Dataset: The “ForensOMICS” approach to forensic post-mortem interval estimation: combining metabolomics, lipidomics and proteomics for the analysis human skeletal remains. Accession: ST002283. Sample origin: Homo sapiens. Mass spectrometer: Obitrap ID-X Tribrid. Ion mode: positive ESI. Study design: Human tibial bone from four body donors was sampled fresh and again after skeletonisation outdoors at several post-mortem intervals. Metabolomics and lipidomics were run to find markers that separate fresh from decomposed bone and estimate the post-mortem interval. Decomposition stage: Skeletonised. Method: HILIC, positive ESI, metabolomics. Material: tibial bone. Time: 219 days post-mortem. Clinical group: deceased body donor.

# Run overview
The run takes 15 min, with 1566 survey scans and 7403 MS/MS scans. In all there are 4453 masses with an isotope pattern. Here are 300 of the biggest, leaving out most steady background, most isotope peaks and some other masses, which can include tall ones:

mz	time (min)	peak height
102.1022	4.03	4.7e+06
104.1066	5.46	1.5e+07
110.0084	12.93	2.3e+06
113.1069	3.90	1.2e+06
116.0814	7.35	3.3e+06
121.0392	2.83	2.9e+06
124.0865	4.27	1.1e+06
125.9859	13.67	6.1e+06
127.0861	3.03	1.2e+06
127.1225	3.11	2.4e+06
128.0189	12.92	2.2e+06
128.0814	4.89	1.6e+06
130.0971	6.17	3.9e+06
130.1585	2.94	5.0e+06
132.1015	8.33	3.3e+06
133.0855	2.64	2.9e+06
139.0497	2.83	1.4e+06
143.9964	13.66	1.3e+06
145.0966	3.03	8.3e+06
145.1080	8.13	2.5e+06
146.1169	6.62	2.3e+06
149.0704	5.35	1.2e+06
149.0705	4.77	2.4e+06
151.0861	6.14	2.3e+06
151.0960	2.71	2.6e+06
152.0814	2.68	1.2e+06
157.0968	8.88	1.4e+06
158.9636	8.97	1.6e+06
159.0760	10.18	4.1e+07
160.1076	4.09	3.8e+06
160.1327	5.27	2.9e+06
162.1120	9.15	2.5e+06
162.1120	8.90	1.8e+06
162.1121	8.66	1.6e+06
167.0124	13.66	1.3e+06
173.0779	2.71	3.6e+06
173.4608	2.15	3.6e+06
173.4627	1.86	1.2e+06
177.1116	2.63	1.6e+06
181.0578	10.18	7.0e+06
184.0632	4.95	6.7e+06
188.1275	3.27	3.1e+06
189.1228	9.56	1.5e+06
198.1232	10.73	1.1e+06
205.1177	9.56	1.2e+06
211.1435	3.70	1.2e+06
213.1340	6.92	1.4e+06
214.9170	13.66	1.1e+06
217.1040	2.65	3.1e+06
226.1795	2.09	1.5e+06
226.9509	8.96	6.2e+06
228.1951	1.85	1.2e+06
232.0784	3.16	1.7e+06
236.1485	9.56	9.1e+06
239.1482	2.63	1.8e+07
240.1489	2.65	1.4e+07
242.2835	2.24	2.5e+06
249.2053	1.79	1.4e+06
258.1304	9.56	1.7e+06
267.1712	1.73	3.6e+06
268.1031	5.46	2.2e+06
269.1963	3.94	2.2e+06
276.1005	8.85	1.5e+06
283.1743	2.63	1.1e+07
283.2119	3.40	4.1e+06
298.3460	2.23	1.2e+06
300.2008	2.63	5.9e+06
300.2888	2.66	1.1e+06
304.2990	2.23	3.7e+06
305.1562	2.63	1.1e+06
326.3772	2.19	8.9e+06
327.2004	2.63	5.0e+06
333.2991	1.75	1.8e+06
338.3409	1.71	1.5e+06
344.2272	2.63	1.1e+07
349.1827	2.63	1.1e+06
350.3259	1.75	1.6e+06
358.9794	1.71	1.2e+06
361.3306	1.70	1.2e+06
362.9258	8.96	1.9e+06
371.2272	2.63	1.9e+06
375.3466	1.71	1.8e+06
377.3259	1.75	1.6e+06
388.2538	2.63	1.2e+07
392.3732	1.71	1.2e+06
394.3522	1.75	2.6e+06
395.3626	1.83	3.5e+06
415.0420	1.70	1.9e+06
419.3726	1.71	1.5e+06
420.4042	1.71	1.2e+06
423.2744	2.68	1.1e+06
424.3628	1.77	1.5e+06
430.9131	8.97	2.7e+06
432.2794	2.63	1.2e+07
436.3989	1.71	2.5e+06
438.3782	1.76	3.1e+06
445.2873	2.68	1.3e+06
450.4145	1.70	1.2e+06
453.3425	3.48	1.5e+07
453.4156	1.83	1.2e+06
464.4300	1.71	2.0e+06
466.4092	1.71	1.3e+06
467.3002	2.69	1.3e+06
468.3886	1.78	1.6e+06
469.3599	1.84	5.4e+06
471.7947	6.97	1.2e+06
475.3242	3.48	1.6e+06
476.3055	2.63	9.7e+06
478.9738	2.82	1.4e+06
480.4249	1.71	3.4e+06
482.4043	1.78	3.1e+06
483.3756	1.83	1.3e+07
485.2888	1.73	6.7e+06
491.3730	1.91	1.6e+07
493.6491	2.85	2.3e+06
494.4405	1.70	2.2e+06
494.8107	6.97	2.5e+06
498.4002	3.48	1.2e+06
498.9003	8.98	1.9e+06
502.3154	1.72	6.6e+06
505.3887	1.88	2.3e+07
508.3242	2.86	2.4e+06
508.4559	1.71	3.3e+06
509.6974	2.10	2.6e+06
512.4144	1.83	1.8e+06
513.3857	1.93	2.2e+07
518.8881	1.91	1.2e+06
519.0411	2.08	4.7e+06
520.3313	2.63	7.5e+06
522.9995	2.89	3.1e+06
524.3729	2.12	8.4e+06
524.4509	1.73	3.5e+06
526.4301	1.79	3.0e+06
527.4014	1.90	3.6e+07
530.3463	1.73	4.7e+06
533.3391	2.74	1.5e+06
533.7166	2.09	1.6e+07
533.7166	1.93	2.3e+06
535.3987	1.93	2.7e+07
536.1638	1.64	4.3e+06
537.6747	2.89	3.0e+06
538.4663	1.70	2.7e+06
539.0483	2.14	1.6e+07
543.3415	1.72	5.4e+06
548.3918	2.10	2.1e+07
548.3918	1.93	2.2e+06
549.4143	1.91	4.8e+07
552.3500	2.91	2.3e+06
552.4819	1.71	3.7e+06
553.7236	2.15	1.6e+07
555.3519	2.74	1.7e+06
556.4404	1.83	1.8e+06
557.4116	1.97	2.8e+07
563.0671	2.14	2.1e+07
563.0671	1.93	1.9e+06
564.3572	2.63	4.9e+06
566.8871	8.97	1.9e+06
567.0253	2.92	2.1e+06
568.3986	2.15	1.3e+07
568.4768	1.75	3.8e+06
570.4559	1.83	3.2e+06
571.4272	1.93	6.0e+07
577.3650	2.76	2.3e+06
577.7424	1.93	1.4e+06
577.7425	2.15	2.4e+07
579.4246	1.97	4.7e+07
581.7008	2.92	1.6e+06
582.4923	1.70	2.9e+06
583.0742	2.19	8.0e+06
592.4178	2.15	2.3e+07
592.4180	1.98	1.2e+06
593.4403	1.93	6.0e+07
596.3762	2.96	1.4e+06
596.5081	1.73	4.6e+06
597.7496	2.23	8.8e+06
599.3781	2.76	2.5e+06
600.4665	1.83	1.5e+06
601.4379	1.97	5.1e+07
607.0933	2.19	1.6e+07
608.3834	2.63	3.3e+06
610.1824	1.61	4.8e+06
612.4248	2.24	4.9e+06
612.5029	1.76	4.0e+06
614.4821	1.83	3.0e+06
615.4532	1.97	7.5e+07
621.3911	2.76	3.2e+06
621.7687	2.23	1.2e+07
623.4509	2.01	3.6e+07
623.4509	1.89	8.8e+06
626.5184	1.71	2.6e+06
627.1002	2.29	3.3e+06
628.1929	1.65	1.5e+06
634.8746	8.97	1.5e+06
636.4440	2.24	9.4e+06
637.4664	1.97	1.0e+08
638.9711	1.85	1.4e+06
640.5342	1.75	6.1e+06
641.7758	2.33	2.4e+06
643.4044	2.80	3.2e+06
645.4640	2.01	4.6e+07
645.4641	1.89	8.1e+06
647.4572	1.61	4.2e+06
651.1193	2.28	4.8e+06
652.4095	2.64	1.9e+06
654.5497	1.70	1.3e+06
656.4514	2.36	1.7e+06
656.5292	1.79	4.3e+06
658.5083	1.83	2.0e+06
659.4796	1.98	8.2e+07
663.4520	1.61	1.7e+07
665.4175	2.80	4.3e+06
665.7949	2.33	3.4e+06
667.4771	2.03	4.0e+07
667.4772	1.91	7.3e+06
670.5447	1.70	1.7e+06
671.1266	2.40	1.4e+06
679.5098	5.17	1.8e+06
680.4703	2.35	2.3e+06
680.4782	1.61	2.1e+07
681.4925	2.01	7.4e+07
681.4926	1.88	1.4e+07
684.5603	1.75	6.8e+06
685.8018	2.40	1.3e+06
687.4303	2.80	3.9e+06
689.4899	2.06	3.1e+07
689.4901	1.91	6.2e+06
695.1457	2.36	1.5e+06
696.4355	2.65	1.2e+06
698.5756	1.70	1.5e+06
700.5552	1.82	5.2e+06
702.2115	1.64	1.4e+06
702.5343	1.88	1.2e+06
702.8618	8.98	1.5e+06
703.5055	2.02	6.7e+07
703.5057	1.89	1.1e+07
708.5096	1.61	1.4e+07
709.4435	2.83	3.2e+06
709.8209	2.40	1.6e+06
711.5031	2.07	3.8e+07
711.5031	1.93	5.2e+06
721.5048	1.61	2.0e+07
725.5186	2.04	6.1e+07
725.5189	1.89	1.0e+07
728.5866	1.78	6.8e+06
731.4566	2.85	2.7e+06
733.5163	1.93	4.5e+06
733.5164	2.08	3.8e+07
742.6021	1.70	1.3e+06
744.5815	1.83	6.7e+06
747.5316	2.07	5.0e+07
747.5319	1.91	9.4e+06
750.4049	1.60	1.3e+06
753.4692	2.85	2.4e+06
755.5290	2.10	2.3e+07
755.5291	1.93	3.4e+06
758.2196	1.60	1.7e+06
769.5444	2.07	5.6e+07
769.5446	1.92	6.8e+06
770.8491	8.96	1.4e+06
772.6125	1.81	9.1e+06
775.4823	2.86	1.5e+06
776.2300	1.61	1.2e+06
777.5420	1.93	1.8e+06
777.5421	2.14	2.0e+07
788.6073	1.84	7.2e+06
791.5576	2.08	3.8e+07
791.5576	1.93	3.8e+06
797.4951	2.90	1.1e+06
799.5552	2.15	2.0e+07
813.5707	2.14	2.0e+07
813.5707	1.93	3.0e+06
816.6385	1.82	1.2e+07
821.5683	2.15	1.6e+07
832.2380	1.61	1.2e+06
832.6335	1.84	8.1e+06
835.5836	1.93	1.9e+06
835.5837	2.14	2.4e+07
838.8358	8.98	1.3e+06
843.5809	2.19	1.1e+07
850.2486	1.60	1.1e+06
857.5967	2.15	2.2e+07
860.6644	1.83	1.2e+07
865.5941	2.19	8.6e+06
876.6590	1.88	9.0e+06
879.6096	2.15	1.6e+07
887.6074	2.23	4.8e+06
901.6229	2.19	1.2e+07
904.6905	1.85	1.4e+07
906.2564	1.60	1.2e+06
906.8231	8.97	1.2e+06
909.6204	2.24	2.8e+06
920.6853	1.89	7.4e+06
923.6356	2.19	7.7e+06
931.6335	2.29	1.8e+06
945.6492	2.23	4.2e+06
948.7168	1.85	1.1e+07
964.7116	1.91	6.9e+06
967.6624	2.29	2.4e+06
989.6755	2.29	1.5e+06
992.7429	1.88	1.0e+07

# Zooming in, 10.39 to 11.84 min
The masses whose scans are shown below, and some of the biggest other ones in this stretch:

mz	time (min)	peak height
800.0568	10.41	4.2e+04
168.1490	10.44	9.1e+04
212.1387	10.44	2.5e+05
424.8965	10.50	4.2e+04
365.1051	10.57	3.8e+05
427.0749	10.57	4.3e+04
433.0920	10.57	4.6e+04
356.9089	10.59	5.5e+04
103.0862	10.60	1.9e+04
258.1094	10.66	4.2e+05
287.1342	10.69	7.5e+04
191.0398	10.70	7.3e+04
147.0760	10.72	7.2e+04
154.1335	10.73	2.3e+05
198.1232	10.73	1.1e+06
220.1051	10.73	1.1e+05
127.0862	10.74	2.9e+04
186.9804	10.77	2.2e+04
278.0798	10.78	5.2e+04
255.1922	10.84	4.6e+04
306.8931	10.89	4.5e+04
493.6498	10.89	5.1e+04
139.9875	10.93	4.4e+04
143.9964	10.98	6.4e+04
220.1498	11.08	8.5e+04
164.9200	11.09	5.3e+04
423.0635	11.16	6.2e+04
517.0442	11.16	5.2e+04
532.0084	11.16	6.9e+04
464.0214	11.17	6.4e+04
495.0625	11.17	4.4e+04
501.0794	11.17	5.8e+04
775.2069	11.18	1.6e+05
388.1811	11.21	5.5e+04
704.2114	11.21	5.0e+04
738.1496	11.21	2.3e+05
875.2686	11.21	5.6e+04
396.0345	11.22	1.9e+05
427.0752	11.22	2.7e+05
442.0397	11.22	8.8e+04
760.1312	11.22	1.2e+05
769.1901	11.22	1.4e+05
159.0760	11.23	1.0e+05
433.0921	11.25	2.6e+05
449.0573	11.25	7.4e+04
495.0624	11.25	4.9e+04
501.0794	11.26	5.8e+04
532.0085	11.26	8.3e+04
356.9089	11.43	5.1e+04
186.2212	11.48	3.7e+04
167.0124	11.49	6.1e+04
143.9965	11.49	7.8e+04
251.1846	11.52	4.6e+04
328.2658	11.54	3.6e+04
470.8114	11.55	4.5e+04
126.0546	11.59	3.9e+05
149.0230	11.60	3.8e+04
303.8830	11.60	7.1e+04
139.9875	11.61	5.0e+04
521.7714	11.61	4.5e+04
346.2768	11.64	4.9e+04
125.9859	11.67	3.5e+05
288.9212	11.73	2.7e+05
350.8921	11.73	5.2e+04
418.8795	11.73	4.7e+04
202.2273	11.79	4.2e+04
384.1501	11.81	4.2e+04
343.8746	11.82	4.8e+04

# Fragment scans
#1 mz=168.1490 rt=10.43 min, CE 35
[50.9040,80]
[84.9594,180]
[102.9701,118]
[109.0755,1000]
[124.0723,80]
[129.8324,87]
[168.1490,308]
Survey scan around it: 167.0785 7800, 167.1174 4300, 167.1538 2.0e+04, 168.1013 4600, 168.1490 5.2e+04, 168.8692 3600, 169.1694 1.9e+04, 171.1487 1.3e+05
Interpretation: C9H18N3+; most likely C9H17N3 as [M+H]+. No structure assigned. (p = 0.92).
Peak formulas, by exact mass: 168.1490: precursor; 109.0755: C6H9N2+ (loss of C3H9N)

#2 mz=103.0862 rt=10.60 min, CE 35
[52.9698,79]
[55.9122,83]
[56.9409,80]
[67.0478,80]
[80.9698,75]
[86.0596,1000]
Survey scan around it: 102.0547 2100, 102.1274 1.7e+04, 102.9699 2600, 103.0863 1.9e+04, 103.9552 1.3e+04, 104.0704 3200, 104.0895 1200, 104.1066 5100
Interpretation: The ion is C4H11N2O+. (p = 0.93).
Candidates for C4H10N2O [M+H]+, with the chance of each: N-(2-Aminoethyl)acetamide, CC(=O)NCCN: 26%; Gabamide, NCCCC(N)=O: 16%; something else: 58%
Peak formulas, by exact mass: 86.0596: C4H8NO+ (loss of NH3)

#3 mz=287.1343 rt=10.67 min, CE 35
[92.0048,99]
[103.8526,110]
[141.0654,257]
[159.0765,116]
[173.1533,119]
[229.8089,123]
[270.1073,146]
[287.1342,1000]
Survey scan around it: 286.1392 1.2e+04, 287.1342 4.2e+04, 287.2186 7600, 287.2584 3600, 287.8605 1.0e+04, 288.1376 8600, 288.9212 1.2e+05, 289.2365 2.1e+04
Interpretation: Tentative composition C11H19N4O5+. This scan alone may not settle the call. (p = 0.81).
Candidates for C11H18N4O5 [M+H]+, with the chance of each: CN1CCN(C(=O)NC(CCC(N)=O)C(=O)O)CC1=O: 13%; something else: 87%
Peak formulas, by exact mass: 287.1342: precursor; 270.1073: C11H16N3O5+ (loss of NH3); 159.0765: C6H11N2O3+ (loss of C5H8N2O2); 141.0654: C6H9N2O2+ (loss of C5H10N2O3)

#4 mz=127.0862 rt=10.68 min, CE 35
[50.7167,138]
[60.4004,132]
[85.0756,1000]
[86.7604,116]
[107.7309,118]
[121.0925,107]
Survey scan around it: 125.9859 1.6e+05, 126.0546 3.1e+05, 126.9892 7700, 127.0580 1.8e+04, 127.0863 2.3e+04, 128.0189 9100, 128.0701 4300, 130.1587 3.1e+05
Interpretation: C6H11N2O+; most likely C6H10N2O as [M+H]+. No structure assigned. This scan alone may not settle the call. (p = 0.83) The spectrum may be mixed.
Peak formulas, by exact mass: 85.0756: C4H9N2+ (loss of C2H2O)

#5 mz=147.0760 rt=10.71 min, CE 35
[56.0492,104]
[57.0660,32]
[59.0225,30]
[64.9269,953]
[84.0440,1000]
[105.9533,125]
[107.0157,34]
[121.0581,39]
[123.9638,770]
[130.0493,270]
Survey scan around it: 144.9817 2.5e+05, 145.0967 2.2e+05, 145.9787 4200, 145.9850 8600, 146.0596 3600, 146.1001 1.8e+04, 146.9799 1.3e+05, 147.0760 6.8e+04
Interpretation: [M+H]+ of C5H10N2O3, probably Glutamine, NC(=O)CCC(N)C(=O)O. Much of the strong signal is not assigned to this ion. The spectrum may be mixed.

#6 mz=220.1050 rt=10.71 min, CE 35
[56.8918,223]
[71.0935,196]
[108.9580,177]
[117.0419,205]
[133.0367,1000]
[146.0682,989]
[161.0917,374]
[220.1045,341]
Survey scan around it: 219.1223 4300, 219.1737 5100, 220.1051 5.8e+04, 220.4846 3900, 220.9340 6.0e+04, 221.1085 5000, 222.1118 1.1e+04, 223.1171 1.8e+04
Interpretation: [M+Na]+ of C9H15N3O2; best candidate, uncertain: Hercynine, C[N+](C)(C)C(Cc1cnc[nH]1)C(=O)[O-]. (p = 0.56). Likely class: Carboxylic acids and derivatives.
Candidates for C9H15N3O2 [M+Na]+, with the chance of each: Hercynine, C[N+](C)(C)C(Cc1cnc[nH]1)C(=O)[O-]: 56%; something else: 44%
Peak formulas, by exact mass: 220.1045: precursor; 146.0682: C6H9N3Na+ (loss of C3H6O2); 133.0367: C5H6N2NaO+ (loss of C4H9NO); 117.0419: C5H6N2Na+ (loss of C4H9NO2)

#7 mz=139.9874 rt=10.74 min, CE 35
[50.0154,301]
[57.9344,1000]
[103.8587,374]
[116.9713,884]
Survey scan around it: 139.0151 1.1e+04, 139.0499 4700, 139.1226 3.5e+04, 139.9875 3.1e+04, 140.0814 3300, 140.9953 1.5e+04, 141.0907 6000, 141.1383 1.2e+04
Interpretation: Reads as inorganic or metal-containing ion. (p = 0.65)

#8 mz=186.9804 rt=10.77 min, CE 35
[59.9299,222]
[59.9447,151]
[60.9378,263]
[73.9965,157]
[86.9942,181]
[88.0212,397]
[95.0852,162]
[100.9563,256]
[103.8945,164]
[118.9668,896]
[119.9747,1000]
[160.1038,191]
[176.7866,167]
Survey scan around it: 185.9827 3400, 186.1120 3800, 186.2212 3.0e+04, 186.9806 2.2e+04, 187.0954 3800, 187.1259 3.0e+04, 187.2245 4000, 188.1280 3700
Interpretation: Reads as inorganic or metal-containing ion. (p = 0.80) The spectrum may be mixed.

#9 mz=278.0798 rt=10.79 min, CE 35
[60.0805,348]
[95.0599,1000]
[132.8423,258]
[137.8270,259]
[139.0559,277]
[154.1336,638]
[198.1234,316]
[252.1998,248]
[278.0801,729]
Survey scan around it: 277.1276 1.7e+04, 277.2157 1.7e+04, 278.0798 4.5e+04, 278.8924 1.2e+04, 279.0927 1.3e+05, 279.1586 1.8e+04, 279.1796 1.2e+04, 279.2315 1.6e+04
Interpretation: C9H16N3O5S+; most likely C9H16N3O5S as [M]+. No structure assigned. (p = 0.88). Likely class: Carboxylic acids and derivatives.
Candidates, with the chance of each: C[N+](C)(C)C(Cc1cnc(S(=O)(=O)O)[nH]1)C(=O)[O-] as [M]+: 15%; C[N+](C)(C)C(Cc1cn(S(=O)(=O)O)cn1)C(=O)O as [M]+ (in silico): 9%; something else: 76%
Peak formulas, by exact mass: 278.0801: precursor; 198.1234: C9H16N3O2+ (loss of SO3); 154.1336: C8H16N3+ (loss of CO5S); 95.0599: C5H7N2+ (loss of C4H9NO5S); 60.0805: C3H10N+

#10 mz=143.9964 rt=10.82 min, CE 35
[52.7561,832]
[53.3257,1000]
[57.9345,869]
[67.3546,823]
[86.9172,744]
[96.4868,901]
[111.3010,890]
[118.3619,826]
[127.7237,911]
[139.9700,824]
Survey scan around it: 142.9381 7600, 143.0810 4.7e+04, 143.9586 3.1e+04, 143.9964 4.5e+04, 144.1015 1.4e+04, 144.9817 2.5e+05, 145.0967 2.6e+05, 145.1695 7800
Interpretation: Reads as inorganic or metal-containing ion. This scan alone may not settle the call. (p = 0.78) The spectrum may be mixed.

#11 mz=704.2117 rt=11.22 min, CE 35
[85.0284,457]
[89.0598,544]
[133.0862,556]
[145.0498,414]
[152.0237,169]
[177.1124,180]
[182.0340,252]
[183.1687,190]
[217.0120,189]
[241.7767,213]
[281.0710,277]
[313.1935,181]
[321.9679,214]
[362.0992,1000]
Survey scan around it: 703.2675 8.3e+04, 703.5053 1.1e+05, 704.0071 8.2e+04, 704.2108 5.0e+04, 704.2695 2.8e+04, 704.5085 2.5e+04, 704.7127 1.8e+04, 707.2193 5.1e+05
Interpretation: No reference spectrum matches. No confident formula. The spectrum may be mixed.

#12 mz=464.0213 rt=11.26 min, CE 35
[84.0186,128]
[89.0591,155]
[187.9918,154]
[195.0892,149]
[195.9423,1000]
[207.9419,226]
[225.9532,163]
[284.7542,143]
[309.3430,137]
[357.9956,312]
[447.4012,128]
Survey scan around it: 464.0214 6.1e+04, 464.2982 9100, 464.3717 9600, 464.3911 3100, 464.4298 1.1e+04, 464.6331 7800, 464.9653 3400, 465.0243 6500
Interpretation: Reads as inorganic or metal-containing ion. This scan alone may not settle the call. (p = 0.78)

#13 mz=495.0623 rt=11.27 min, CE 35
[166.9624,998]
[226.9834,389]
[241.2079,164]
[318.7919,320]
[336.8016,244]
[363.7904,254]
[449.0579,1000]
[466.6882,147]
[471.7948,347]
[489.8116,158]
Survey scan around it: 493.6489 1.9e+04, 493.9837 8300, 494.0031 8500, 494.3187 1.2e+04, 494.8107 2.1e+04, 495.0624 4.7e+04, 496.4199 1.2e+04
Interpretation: Reads as inorganic or metal-containing ion. (p = 0.65)

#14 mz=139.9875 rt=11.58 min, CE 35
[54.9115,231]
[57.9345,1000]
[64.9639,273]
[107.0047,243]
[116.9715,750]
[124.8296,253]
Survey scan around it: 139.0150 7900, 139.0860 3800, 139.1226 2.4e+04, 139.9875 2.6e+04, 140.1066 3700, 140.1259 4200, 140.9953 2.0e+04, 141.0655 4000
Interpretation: Reads as inorganic or metal-containing ion. (p = 0.65)

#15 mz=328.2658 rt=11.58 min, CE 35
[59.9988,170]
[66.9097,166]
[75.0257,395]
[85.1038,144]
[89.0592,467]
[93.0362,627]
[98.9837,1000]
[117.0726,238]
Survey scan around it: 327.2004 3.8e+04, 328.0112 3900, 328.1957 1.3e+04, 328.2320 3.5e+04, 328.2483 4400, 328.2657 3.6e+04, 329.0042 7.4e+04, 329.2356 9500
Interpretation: Tentative composition C19H38NOS+. This ion alone may not settle the call. Much of the strong signal is not assigned to this ion. The spectrum may be mixed.

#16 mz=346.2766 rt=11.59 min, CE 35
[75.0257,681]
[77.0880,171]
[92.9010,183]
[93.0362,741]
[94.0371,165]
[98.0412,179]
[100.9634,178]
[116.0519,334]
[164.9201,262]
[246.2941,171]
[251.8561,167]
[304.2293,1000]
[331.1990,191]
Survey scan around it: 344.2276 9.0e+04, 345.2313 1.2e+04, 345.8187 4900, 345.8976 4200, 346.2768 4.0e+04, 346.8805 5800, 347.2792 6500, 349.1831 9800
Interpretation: Tentative composition C19H40NO2S+. (p = 0.79).
Peak formulas, by exact mass: 304.2293: C16H34NO2S+ (loss of C3H6); 116.0519: C5H10NS+; 93.0362: C3H9OS+; 75.0257: C3H7S+

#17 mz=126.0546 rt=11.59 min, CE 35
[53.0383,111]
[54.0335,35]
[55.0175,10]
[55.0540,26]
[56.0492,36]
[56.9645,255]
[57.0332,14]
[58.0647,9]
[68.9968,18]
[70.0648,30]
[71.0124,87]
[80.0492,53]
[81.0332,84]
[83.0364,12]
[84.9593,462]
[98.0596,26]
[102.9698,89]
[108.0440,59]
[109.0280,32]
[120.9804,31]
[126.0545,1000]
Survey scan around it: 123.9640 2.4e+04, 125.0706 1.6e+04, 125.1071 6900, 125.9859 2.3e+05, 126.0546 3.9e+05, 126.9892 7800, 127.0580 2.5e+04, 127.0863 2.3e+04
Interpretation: C6H8NO2+; most likely C6H7NO2 as [M+H]+. No structure assigned.

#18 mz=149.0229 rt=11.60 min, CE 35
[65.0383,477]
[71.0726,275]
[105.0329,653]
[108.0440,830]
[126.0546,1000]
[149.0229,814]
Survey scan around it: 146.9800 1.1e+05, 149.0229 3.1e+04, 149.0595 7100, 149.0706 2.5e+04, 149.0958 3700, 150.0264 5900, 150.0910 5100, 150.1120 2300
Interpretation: The ion is C8H5O3+. This scan alone may not settle the call. The spectrum may be mixed.

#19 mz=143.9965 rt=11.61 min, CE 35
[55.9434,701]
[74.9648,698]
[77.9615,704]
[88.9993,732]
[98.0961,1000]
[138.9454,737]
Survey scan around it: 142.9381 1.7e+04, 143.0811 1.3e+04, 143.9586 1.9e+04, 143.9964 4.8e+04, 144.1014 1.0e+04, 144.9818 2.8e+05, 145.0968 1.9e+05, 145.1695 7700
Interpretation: Reads as inorganic or metal-containing ion. (p = 0.65)

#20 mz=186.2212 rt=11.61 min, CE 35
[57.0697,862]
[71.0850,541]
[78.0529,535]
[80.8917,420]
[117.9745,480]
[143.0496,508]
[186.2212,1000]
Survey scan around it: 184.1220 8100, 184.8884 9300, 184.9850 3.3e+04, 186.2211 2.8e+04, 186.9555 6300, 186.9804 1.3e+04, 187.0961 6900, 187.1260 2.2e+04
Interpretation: The ion is C12H28N+.

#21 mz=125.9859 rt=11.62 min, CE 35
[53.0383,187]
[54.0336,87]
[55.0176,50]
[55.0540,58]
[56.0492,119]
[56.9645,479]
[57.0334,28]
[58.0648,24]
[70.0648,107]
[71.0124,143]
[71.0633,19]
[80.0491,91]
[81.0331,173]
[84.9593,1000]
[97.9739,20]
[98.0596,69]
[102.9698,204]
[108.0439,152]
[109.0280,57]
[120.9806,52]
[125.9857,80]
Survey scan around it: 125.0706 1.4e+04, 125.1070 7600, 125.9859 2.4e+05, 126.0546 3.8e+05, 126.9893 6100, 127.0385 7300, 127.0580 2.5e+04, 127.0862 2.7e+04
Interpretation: Likely calcium adduct ion: CaC3H4NO2+. (p = 0.65) The spectrum may be mixed.

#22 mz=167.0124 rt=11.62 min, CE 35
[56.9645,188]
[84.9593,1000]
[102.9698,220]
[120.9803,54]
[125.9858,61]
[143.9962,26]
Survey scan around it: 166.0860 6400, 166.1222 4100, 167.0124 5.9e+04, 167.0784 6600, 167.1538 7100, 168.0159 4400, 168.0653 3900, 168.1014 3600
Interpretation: Reads as inorganic or metal-containing ion. (p = 0.80)

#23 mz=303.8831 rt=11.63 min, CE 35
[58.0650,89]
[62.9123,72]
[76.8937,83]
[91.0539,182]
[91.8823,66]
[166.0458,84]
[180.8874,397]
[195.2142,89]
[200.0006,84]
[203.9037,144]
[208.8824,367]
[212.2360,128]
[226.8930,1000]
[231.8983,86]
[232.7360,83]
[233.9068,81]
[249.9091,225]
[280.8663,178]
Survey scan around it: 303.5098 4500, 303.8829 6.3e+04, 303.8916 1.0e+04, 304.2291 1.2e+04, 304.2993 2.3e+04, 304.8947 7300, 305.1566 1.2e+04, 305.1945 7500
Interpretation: Reads as inorganic or metal-containing ion. (p = 0.80)

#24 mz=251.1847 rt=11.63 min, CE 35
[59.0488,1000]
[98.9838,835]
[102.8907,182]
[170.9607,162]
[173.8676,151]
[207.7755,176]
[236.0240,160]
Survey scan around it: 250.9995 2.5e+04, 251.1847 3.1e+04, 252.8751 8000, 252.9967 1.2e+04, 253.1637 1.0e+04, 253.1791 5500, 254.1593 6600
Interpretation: The ion is C12H27O5+. This scan alone may not settle the call. Much of the strong signal is not assigned to this ion.

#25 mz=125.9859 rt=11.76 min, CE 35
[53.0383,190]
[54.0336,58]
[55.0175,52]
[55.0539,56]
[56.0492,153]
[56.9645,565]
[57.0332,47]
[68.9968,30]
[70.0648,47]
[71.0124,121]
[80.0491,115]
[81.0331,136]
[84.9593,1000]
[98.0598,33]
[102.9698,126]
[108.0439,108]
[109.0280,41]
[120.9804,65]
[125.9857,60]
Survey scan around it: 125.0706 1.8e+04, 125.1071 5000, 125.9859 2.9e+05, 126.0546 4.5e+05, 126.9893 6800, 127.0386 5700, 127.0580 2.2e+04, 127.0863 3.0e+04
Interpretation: Likely calcium adduct ion: CaC3H4NO2+. (p = 0.65) The spectrum may be mixed.

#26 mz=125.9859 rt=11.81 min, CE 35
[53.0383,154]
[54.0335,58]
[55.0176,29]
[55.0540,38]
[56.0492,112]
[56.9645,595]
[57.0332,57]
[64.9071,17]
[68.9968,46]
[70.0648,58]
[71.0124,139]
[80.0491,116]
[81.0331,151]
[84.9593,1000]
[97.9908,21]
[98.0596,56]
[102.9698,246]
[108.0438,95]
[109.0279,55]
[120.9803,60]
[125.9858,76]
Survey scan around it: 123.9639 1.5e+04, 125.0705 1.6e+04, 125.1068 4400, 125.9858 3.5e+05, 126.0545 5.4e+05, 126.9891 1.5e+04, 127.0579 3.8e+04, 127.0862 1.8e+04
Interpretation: Likely calcium adduct ion: CaC3H4NO2+. (p = 0.65) The spectrum may be mixed.

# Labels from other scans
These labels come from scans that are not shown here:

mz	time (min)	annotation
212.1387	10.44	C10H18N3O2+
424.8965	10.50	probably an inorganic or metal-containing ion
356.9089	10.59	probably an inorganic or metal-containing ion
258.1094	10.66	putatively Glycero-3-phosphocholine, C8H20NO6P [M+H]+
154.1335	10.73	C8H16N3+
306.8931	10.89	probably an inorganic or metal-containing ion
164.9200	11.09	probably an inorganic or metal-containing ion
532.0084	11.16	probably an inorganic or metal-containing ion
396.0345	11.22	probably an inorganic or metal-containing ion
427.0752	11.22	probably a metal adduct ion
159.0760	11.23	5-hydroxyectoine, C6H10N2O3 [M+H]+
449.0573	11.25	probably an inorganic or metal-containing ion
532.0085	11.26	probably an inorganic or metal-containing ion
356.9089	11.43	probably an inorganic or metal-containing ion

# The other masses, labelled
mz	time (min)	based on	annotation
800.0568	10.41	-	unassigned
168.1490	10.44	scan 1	probably C9H17N3 [M+H]+
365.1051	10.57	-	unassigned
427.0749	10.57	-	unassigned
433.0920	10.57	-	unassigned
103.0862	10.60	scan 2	C4H11N2O+
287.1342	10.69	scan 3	tentatively C11H19N4O5+
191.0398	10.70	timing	probably [M+2Na-H]+ of the molecule that gives 147.0760 (likely Glutamine)
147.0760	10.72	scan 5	likely Glutamine, C5H10N2O3 [M+H]+ (the spectrum may be mixed)
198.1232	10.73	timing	probably [M+H]+ of the molecule that gives 220.1051 (tentatively Hercynine)
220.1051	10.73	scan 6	tentatively Hercynine, C9H15N3O2 [M+Na]+
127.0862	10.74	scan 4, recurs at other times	probably C6H10N2O [M+H]+ (the spectrum may be mixed) (perhaps background, or a peak's tail)
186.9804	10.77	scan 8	probably an inorganic or metal-containing ion
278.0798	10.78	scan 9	probably C9H16N3O5S [M]+
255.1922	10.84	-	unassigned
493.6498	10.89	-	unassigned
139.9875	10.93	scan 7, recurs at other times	probably an inorganic or metal-containing ion (perhaps background, or a peak's tail)
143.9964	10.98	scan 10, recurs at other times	probably an inorganic or metal-containing ion (perhaps background, or a peak's tail)
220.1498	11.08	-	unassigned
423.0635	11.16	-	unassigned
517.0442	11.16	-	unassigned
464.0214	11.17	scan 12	probably an inorganic or metal-containing ion
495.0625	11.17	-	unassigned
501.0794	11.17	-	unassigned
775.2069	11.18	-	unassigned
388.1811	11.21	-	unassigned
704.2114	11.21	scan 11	unassigned
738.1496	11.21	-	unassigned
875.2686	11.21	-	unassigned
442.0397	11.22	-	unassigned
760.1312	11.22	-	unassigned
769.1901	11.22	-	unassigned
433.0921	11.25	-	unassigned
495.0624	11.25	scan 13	probably an inorganic or metal-containing ion
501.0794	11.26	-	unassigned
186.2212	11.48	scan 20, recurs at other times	probably C12H28N+ (perhaps background, or a peak's tail)
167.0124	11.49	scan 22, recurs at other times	probably an inorganic or metal-containing ion (perhaps background, or a peak's tail)
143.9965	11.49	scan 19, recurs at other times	probably an inorganic or metal-containing ion (perhaps background, or a peak's tail)
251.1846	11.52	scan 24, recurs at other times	probably C12H27O5+ (the spectrum may be mixed) (perhaps background, or a peak's tail)
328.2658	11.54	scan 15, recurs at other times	tentatively C19H38NOS+ (the spectrum may be mixed) (perhaps background, or a peak's tail)
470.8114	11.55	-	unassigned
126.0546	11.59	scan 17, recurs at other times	probably C6H7NO2 [M+H]+ (perhaps background, or a peak's tail)
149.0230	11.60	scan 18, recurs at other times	probably C8H5O3+ (the spectrum may be mixed) (perhaps background, or a peak's tail)
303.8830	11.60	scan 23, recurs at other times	probably an inorganic or metal-containing ion (perhaps background, or a peak's tail)
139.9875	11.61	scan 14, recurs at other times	probably an inorganic or metal-containing ion (perhaps background, or a peak's tail)
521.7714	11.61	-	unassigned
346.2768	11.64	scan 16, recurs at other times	tentatively C19H40NO2S+ (perhaps background, or a peak's tail)
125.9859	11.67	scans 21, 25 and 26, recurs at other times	probably a calcium adduct ion (perhaps background, or a peak's tail)
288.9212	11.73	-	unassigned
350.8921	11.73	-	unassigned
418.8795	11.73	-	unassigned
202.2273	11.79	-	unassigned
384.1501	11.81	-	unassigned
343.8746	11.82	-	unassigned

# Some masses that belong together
- At 10.72 min, 2 masses probably come from one molecule, likely Glutamine (C5H10N2O3): 147.0760 [M+H]+ and 191.0398 [M+2Na-H]+.
- At 10.73 min, 2 masses probably come from one molecule, tentatively Hercynine (C9H15N3O2): 220.1051 [M+Na]+ and 198.1232 [M+H]+.